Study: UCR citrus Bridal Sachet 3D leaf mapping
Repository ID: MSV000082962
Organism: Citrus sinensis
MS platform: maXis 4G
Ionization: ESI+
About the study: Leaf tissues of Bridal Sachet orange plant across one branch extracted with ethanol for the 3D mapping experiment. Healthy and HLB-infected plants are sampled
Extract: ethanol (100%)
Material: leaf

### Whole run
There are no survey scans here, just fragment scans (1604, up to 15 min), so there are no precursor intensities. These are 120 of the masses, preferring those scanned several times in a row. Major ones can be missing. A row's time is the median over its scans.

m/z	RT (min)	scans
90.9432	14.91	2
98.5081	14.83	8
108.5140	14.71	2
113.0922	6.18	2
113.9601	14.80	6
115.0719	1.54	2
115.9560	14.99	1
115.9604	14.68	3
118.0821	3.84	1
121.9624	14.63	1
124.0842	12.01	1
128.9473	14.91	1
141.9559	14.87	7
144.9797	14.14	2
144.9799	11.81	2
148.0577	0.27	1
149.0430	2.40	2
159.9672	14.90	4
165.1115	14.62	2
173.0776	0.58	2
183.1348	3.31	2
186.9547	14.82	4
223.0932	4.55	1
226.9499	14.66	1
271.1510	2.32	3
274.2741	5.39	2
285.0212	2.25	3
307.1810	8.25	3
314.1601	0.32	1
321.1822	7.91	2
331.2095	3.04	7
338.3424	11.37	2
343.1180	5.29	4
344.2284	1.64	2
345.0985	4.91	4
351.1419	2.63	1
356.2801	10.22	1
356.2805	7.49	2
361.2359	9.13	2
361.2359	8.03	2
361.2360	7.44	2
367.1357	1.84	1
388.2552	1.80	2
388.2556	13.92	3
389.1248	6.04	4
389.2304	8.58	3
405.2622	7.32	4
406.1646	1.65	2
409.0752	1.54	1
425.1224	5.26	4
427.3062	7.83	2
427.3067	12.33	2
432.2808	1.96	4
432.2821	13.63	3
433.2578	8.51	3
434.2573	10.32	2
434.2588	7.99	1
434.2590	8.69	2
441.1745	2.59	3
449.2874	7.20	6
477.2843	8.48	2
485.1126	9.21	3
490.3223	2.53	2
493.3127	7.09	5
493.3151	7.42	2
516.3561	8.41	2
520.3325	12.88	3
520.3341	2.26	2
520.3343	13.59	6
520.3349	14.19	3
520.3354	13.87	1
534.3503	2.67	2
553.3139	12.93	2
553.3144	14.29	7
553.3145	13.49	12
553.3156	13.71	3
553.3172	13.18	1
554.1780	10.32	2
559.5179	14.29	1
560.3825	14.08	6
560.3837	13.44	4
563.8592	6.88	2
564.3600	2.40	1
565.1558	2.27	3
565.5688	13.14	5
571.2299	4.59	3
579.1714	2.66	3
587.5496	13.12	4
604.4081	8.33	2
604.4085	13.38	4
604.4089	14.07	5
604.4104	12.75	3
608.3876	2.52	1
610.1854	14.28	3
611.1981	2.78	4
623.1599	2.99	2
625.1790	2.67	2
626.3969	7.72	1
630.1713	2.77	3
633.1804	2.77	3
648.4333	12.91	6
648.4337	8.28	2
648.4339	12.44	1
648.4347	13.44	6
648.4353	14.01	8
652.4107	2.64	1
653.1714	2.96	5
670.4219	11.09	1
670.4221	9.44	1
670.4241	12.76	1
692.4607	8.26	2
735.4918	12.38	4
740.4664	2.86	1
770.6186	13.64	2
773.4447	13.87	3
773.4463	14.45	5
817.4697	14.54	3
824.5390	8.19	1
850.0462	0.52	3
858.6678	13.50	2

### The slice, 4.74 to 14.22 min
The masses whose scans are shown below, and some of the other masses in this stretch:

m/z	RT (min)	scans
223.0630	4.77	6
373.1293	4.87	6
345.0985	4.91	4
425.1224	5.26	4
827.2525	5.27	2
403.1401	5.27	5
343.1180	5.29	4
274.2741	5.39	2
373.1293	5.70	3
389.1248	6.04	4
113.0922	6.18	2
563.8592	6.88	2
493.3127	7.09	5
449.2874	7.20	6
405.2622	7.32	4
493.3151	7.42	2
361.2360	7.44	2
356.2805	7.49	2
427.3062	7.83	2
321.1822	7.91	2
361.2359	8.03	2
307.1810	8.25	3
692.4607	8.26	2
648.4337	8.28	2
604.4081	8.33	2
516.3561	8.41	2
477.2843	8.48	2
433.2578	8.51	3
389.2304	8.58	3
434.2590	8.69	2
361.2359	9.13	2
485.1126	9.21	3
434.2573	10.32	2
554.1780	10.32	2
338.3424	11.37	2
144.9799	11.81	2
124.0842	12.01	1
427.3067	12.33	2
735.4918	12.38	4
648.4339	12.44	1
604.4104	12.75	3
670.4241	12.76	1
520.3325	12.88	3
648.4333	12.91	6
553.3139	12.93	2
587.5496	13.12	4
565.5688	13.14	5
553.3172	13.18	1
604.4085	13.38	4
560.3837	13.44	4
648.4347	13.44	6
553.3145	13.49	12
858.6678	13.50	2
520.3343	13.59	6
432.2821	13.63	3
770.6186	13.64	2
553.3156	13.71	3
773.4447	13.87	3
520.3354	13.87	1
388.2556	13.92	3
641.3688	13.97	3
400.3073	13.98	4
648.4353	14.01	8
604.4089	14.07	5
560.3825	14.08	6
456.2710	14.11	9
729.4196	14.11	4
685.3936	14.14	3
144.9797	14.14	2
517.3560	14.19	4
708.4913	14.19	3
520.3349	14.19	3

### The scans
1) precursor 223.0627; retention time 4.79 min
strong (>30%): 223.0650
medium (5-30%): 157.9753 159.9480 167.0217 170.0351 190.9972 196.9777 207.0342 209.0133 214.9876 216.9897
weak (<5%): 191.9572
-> Reads as siloxane background ion. This scan alone may not settle the call.

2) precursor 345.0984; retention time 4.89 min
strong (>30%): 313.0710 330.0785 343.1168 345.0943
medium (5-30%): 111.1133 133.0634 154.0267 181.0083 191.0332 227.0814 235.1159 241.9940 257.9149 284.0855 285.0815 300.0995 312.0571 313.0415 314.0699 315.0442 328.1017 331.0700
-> Composition C18H17O7+; not identified further. This scan alone may not settle the call.

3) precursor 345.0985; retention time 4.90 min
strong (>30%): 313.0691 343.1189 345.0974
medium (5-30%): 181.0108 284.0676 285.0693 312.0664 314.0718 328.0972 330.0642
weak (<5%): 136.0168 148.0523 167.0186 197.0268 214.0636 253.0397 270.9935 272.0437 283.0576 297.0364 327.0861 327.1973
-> Composition C18H17O7+; not identified further. This scan alone may not settle the call.

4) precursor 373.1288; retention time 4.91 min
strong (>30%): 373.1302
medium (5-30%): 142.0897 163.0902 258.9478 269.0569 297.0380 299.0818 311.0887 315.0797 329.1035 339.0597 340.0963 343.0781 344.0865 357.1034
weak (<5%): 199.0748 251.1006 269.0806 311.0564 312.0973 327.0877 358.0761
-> Best ion formula, uncertain: C20H21O7+.

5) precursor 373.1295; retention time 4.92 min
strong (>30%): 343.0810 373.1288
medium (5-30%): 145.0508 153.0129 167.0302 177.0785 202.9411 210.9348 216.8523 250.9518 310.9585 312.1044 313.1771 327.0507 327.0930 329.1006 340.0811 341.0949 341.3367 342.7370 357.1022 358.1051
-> Composition C20H21O7+; not identified further. This scan alone may not settle the call.

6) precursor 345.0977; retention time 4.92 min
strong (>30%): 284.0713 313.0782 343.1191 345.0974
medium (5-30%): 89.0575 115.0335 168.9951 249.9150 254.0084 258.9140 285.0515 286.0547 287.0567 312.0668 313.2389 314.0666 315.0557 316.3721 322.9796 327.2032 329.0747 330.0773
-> Composition C18H17O7+; not identified further. This scan alone may not settle the call. Much of the strong signal is not assigned to this ion.

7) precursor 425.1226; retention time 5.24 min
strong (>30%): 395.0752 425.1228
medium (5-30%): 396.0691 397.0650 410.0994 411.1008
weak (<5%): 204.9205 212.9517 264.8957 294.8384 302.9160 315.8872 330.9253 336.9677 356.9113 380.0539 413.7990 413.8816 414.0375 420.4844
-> Ion C21H22NaO8+, likely [M+Na]+ of C21H22O8; structure open. Likely class: Flavonoids. This scan alone may not settle the call.
Peak formulas, by exact mass:
- 395.0752 = C19H16NaO8+ (loss of C2H6)
- 411.1008 = C20H20NaO8+ (loss of CH2)
- 425.1228 = C21H22NaO8+ (precursor)

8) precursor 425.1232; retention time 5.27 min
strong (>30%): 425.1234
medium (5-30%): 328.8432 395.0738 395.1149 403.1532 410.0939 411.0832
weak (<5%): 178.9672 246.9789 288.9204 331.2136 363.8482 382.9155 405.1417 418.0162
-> Composition C21H22NaO8+; not identified further. This scan alone may not settle the call.

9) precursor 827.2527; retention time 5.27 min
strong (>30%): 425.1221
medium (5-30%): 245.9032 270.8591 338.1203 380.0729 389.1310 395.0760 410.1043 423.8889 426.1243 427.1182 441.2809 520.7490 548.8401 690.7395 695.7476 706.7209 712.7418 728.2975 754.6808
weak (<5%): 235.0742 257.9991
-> Comes out with scan 7, and the two masses fit one molecule, C21H22O8, as [M+Na]+ there and [2M+Na]+ here. Tentatively Nobiletin, COc1ccc(-c2cc(=O)c3c(OC)c(OC)c(OC)c(OC)c3o2)cc1OC or a related isomer (C21H22O8, [2M+Na]+). Likely class: Flavonoids. This ion alone may not settle the call.

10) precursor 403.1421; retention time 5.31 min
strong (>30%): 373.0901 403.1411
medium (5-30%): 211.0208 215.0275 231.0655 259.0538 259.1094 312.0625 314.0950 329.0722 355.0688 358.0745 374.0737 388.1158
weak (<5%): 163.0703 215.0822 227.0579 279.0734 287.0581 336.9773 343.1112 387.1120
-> Appears at about the same time as scan 9, and the two masses fit one molecule, C21H22O8, as [2M+Na]+ there and [M+H]+ here. So this ion is probably C21H23O8+.
Ranked candidates for C21H22O8 [M+H]+:
- Nobiletin, COc1ccc(-c2cc(=O)c3c(OC)c(OC)c(OC)c(OC)c3o2)cc1OC (6%)
- 3-Methoxytangeretin, COc1ccc(-c2oc3c(OC)c(OC)c(OC)c(OC)c3c(=O)c2OC)cc1 (3%)
- COc1ccc(OC)c(-c2cc(=O)c3c(OC)c(OC)c(OC)c(OC)c3o2)c1 (3%)
- Hexamethylquercetagetin, COc1ccc(-c2oc3cc(OC)c(OC)c(OC)c3c(=O)c2OC)cc1OC (3%)
- other (85%)
Peak formulas, by exact mass:
- 231.0655 = C13H11O4+ (loss of C8H12O4)
- 259.1094 = C19H15O+
- 373.0901 = C19H17O8+ (loss of C2H6)
- 403.1411 = C21H23O8+ (precursor)

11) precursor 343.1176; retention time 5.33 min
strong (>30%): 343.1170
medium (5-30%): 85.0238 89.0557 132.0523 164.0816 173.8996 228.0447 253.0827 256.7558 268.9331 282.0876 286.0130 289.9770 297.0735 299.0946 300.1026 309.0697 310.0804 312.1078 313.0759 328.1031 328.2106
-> Ion C19H19O6+, likely [M+H]+ of C19H18O6; structure open.

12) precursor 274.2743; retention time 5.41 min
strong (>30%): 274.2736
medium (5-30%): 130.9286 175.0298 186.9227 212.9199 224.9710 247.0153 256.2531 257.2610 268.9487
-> Best ion formula, uncertain: C16H36NO2+.

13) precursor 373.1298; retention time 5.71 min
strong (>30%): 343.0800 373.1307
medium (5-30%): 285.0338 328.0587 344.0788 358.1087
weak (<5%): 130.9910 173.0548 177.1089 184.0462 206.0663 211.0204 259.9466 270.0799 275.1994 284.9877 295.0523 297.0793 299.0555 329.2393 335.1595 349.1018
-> Tentatively Tangeritin, COc1ccc(-c2cc(=O)c3c(OC)c(OC)c(OC)c(OC)c3o2)cc1 or a related isomer (C20H20O7, [M+H]+).

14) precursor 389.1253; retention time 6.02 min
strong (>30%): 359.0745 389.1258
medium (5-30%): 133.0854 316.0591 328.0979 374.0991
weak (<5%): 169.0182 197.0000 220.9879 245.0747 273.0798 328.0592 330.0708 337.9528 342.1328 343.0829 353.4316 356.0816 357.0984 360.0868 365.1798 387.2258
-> Best ion formula, uncertain: C20H21O8+.
Peak formulas, by exact mass:
- 343.0829 = C18H15O7+ (loss of C2H6O)
- 357.0984 = C19H17O7+ (loss of CH4O)
- 359.0745 = C18H15O8+ (loss of C2H6)
- 389.1258 = C20H21O8+ (precursor)

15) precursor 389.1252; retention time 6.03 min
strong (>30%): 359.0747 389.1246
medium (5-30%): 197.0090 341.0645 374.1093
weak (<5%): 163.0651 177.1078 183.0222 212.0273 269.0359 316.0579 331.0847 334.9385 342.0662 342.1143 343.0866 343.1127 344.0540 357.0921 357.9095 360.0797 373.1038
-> Best ion formula, uncertain: C20H21O8+. Likely class: Flavonoids.
Peak formulas, by exact mass:
- 197.0090 = C8H5O6+ (loss of C12H16O2)
- 341.0645 = C18H13O7+
- 357.0921 = C19H17O7+ (loss of CH4O)
- 359.0747 = C18H15O8+ (loss of C2H6)
- 389.1246 = C20H21O8+ (precursor)

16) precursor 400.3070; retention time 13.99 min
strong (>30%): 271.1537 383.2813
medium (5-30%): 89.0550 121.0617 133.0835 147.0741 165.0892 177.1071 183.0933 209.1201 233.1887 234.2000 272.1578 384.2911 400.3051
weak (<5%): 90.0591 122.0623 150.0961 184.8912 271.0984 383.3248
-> Composition C22H42NO5+; not identified further. This scan alone may not settle the call.
Peak formulas, by exact mass:
- 165.0892 = C10H13O2+
- 271.1537 = C14H23O5+ (loss of C8H19N)
- 383.2813 = C22H39O5+ (loss of NH3)
- 400.3051 = C22H42NO5+ (precursor)

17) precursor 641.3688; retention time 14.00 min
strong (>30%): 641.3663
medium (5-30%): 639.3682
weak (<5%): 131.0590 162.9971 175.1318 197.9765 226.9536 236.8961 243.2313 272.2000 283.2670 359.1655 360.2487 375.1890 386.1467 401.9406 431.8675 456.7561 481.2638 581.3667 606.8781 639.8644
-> Composition C32H58KO10+; not identified further. This ion alone may not settle the call.

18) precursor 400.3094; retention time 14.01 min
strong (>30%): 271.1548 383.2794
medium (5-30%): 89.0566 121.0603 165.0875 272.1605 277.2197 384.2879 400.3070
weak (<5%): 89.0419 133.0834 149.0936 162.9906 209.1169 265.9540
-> Composition C22H42NO5+; not identified further. This scan alone may not settle the call.
Peak formulas, by exact mass:
- 209.1169 = C12H17O3+
- 271.1548 = C14H23O5+ (loss of C8H19N)
- 383.2794 = C22H39O5+ (loss of NH3)
- 400.3070 = C22H42NO5+ (precursor)

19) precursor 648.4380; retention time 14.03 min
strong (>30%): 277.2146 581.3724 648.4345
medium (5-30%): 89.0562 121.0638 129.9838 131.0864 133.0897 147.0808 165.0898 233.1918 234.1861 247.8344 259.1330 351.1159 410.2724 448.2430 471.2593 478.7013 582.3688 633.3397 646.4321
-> Best ion formula, uncertain: C33H62NO11+. This spectrum alone may not be enough to confirm it.
Peak formulas, by exact mass:
- 131.0864 = C10H11+
- 147.0808 = C10H11O+
- 165.0898 = C10H13O2+
- 234.1861 = C15H24NO+
- 259.1330 = C16H19O3+
- 277.2146 = C18H29O2+
- 410.2724 = C19H40NO8+

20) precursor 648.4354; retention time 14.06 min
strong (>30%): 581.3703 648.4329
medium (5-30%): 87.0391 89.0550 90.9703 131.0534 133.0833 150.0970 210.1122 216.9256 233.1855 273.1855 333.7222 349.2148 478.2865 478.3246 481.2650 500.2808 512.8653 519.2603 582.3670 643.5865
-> Best ion formula, uncertain: C33H62NO11+. This spectrum alone may not be enough to confirm it.
Peak formulas, by exact mass:
- 210.1122 = C11H16NO3+
- 273.1855 = C18H25O2+
- 349.2148 = C24H29O2+
- 481.2650 = C22H41O11+ (loss of C11H21N)
- 581.3703 = C32H53O9+
- 582.3670 = C31H52NO9+
- 648.4329 = C33H62NO11+ (precursor)

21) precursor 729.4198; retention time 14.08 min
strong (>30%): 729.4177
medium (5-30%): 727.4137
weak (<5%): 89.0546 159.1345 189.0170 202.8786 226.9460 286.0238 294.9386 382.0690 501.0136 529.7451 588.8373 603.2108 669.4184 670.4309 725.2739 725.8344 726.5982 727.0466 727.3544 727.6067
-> Composition C36H66KO12+; not identified further. This ion alone may not settle the call.

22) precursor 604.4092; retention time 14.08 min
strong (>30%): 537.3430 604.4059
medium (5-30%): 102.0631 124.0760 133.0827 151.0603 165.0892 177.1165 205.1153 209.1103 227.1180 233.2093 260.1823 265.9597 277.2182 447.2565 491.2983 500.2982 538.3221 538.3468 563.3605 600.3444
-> Best ion formula, uncertain: C28H62NO10S+. This spectrum alone may not be enough to confirm it.

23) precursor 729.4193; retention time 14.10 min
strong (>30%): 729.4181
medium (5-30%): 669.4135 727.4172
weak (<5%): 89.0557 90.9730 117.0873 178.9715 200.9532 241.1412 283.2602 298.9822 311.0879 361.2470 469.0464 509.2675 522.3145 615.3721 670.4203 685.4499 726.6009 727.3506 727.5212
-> Composition C36H66KO12+; not identified further. This ion alone may not settle the call.

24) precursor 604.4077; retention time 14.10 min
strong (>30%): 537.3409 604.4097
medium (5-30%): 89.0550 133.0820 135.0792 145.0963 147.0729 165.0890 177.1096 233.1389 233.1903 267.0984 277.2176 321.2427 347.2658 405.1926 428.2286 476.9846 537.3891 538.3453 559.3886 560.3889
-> Best ion formula, uncertain: C28H62NO10S+. This spectrum alone may not be enough to confirm it.

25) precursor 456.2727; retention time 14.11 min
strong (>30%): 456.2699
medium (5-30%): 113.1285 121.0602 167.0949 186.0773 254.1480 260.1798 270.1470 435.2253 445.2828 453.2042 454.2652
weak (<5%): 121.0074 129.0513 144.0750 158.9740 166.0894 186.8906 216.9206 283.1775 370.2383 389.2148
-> Small ions: 144.0750 C5H10N3O2+.

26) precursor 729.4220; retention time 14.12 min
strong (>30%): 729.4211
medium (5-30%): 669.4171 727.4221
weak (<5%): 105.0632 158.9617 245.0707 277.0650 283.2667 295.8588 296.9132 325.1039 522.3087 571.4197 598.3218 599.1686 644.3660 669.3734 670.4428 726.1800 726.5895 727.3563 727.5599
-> Composition C36H66KO12+; not identified further. This ion alone may not settle the call.

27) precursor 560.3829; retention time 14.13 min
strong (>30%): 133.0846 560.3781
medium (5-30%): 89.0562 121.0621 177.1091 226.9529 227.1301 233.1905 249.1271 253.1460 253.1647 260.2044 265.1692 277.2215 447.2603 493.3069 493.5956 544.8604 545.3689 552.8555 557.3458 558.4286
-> Best ion formula, uncertain: C29H54NO9+. This spectrum alone may not be enough to confirm it.

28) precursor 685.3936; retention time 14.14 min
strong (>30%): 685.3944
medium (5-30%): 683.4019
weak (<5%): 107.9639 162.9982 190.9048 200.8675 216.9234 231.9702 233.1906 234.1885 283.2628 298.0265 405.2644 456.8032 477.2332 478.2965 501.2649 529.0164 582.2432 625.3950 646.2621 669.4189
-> Composition C34H62KO11+; not identified further. This ion alone may not settle the call.

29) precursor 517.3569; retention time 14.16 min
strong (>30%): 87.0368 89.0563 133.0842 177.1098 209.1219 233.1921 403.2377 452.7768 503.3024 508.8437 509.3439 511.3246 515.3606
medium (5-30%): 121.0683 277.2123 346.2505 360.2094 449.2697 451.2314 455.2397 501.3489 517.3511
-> Best ion formula, uncertain: C28H51O8+. What was isolated is the M+2 isotope of that ion.

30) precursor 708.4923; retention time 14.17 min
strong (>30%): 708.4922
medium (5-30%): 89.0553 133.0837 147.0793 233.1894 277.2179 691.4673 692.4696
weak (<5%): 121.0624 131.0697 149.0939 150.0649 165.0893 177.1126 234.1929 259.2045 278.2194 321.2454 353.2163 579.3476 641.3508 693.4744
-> Composition C36H70NO12+; not identified further. This scan alone may not settle the call.

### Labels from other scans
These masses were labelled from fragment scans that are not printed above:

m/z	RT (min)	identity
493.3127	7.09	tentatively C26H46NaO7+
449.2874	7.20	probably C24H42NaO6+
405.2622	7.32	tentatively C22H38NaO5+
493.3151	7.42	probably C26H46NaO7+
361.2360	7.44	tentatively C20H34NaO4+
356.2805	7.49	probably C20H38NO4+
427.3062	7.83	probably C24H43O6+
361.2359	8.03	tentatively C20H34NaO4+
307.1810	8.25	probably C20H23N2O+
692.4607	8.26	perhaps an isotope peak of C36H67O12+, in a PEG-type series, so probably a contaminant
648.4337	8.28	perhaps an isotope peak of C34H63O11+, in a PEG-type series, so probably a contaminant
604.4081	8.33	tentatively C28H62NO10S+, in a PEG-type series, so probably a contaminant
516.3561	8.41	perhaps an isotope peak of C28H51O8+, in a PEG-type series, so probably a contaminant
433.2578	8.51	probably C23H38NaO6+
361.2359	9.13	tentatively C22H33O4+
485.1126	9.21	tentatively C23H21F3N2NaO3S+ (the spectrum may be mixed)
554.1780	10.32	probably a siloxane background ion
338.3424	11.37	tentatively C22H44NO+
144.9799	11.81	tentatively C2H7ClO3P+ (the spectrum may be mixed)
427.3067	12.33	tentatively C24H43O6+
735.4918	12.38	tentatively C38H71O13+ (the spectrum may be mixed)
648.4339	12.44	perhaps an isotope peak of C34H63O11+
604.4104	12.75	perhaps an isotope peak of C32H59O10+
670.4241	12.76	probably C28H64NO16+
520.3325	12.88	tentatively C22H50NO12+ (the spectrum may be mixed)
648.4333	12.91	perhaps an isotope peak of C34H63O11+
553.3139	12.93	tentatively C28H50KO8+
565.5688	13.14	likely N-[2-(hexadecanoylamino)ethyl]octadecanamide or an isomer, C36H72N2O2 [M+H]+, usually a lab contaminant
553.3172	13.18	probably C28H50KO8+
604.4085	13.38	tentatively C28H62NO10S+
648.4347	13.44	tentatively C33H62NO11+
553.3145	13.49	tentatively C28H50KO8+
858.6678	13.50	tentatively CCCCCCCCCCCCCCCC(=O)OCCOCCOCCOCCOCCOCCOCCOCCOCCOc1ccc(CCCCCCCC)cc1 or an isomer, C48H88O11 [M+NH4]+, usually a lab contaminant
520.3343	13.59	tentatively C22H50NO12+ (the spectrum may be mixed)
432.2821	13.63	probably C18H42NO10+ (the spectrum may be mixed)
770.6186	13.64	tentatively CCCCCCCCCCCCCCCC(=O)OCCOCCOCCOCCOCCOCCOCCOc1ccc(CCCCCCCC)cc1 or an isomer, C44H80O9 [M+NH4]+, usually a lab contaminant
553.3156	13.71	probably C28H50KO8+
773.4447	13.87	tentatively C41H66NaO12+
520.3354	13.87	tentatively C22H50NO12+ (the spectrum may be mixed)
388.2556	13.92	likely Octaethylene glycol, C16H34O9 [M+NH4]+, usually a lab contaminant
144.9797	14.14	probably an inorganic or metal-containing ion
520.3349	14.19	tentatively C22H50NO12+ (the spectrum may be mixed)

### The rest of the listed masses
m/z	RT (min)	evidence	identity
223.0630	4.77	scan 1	probably a siloxane background ion
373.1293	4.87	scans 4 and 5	tentatively C20H21O7+
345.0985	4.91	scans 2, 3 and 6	probably C18H17O7+
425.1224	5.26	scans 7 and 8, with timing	probably [M+Na]+ of the molecule that gives 827.2525 (tentatively Nobiletin or an isomer)
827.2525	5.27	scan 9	tentatively Nobiletin or an isomer, C21H22O8 [2M+Na]+
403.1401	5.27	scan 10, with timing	probably [M+H]+ of the molecule that gives 827.2525 (tentatively Nobiletin or an isomer)
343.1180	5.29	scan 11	probably C19H18O6 [M+H]+
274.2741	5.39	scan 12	tentatively C16H36NO2+
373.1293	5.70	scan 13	tentatively Tangeritin or an isomer, C20H20O7 [M+H]+
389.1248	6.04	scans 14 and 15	tentatively C20H21O8+
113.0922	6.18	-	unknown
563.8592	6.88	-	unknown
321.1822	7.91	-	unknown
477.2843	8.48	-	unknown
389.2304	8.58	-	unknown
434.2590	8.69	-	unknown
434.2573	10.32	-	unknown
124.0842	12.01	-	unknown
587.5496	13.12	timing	probably [M+Na]+ of the molecule that gives 565.5688 (likely N-[2-(hexadecanoylamino)ethyl]octadecanamide or an isomer), usually a lab contaminant
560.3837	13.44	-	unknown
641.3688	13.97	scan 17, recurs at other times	probably C32H58KO10+ (perhaps background, or a peak's tail)
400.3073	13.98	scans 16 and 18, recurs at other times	probably C22H42NO5+ (perhaps background, or a peak's tail)
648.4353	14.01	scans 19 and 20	tentatively C33H62NO11+
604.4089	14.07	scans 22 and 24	tentatively C28H62NO10S+
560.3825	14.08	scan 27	tentatively C29H54NO9+
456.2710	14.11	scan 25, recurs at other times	unknown (perhaps background, or a peak's tail)
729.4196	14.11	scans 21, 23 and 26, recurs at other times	probably C36H66KO12+ (perhaps background, or a peak's tail)
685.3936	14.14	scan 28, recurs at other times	probably C34H62KO11+ (perhaps background, or a peak's tail)
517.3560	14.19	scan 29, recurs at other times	perhaps an isotope peak of C28H51O8+ (perhaps background, or a peak's tail)
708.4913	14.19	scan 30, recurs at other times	probably C36H70NO12+ (perhaps background, or a peak's tail)

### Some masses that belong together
- At 5.27 min, 3 masses probably come from one molecule, tentatively Nobiletin or an isomer (C21H22O8): 827.2525 [2M+Na]+, 403.1401 [M+H]+ and 425.1224 [M+Na]+.
- At 13.14 min, 2 masses probably come from one molecule, likely N-[2-(hexadecanoylamino)ethyl]octadecanamide or an isomer (C36H72N2O2), usually a lab contaminant: 565.5688 [M+H]+ and 587.5496 [M+Na]+.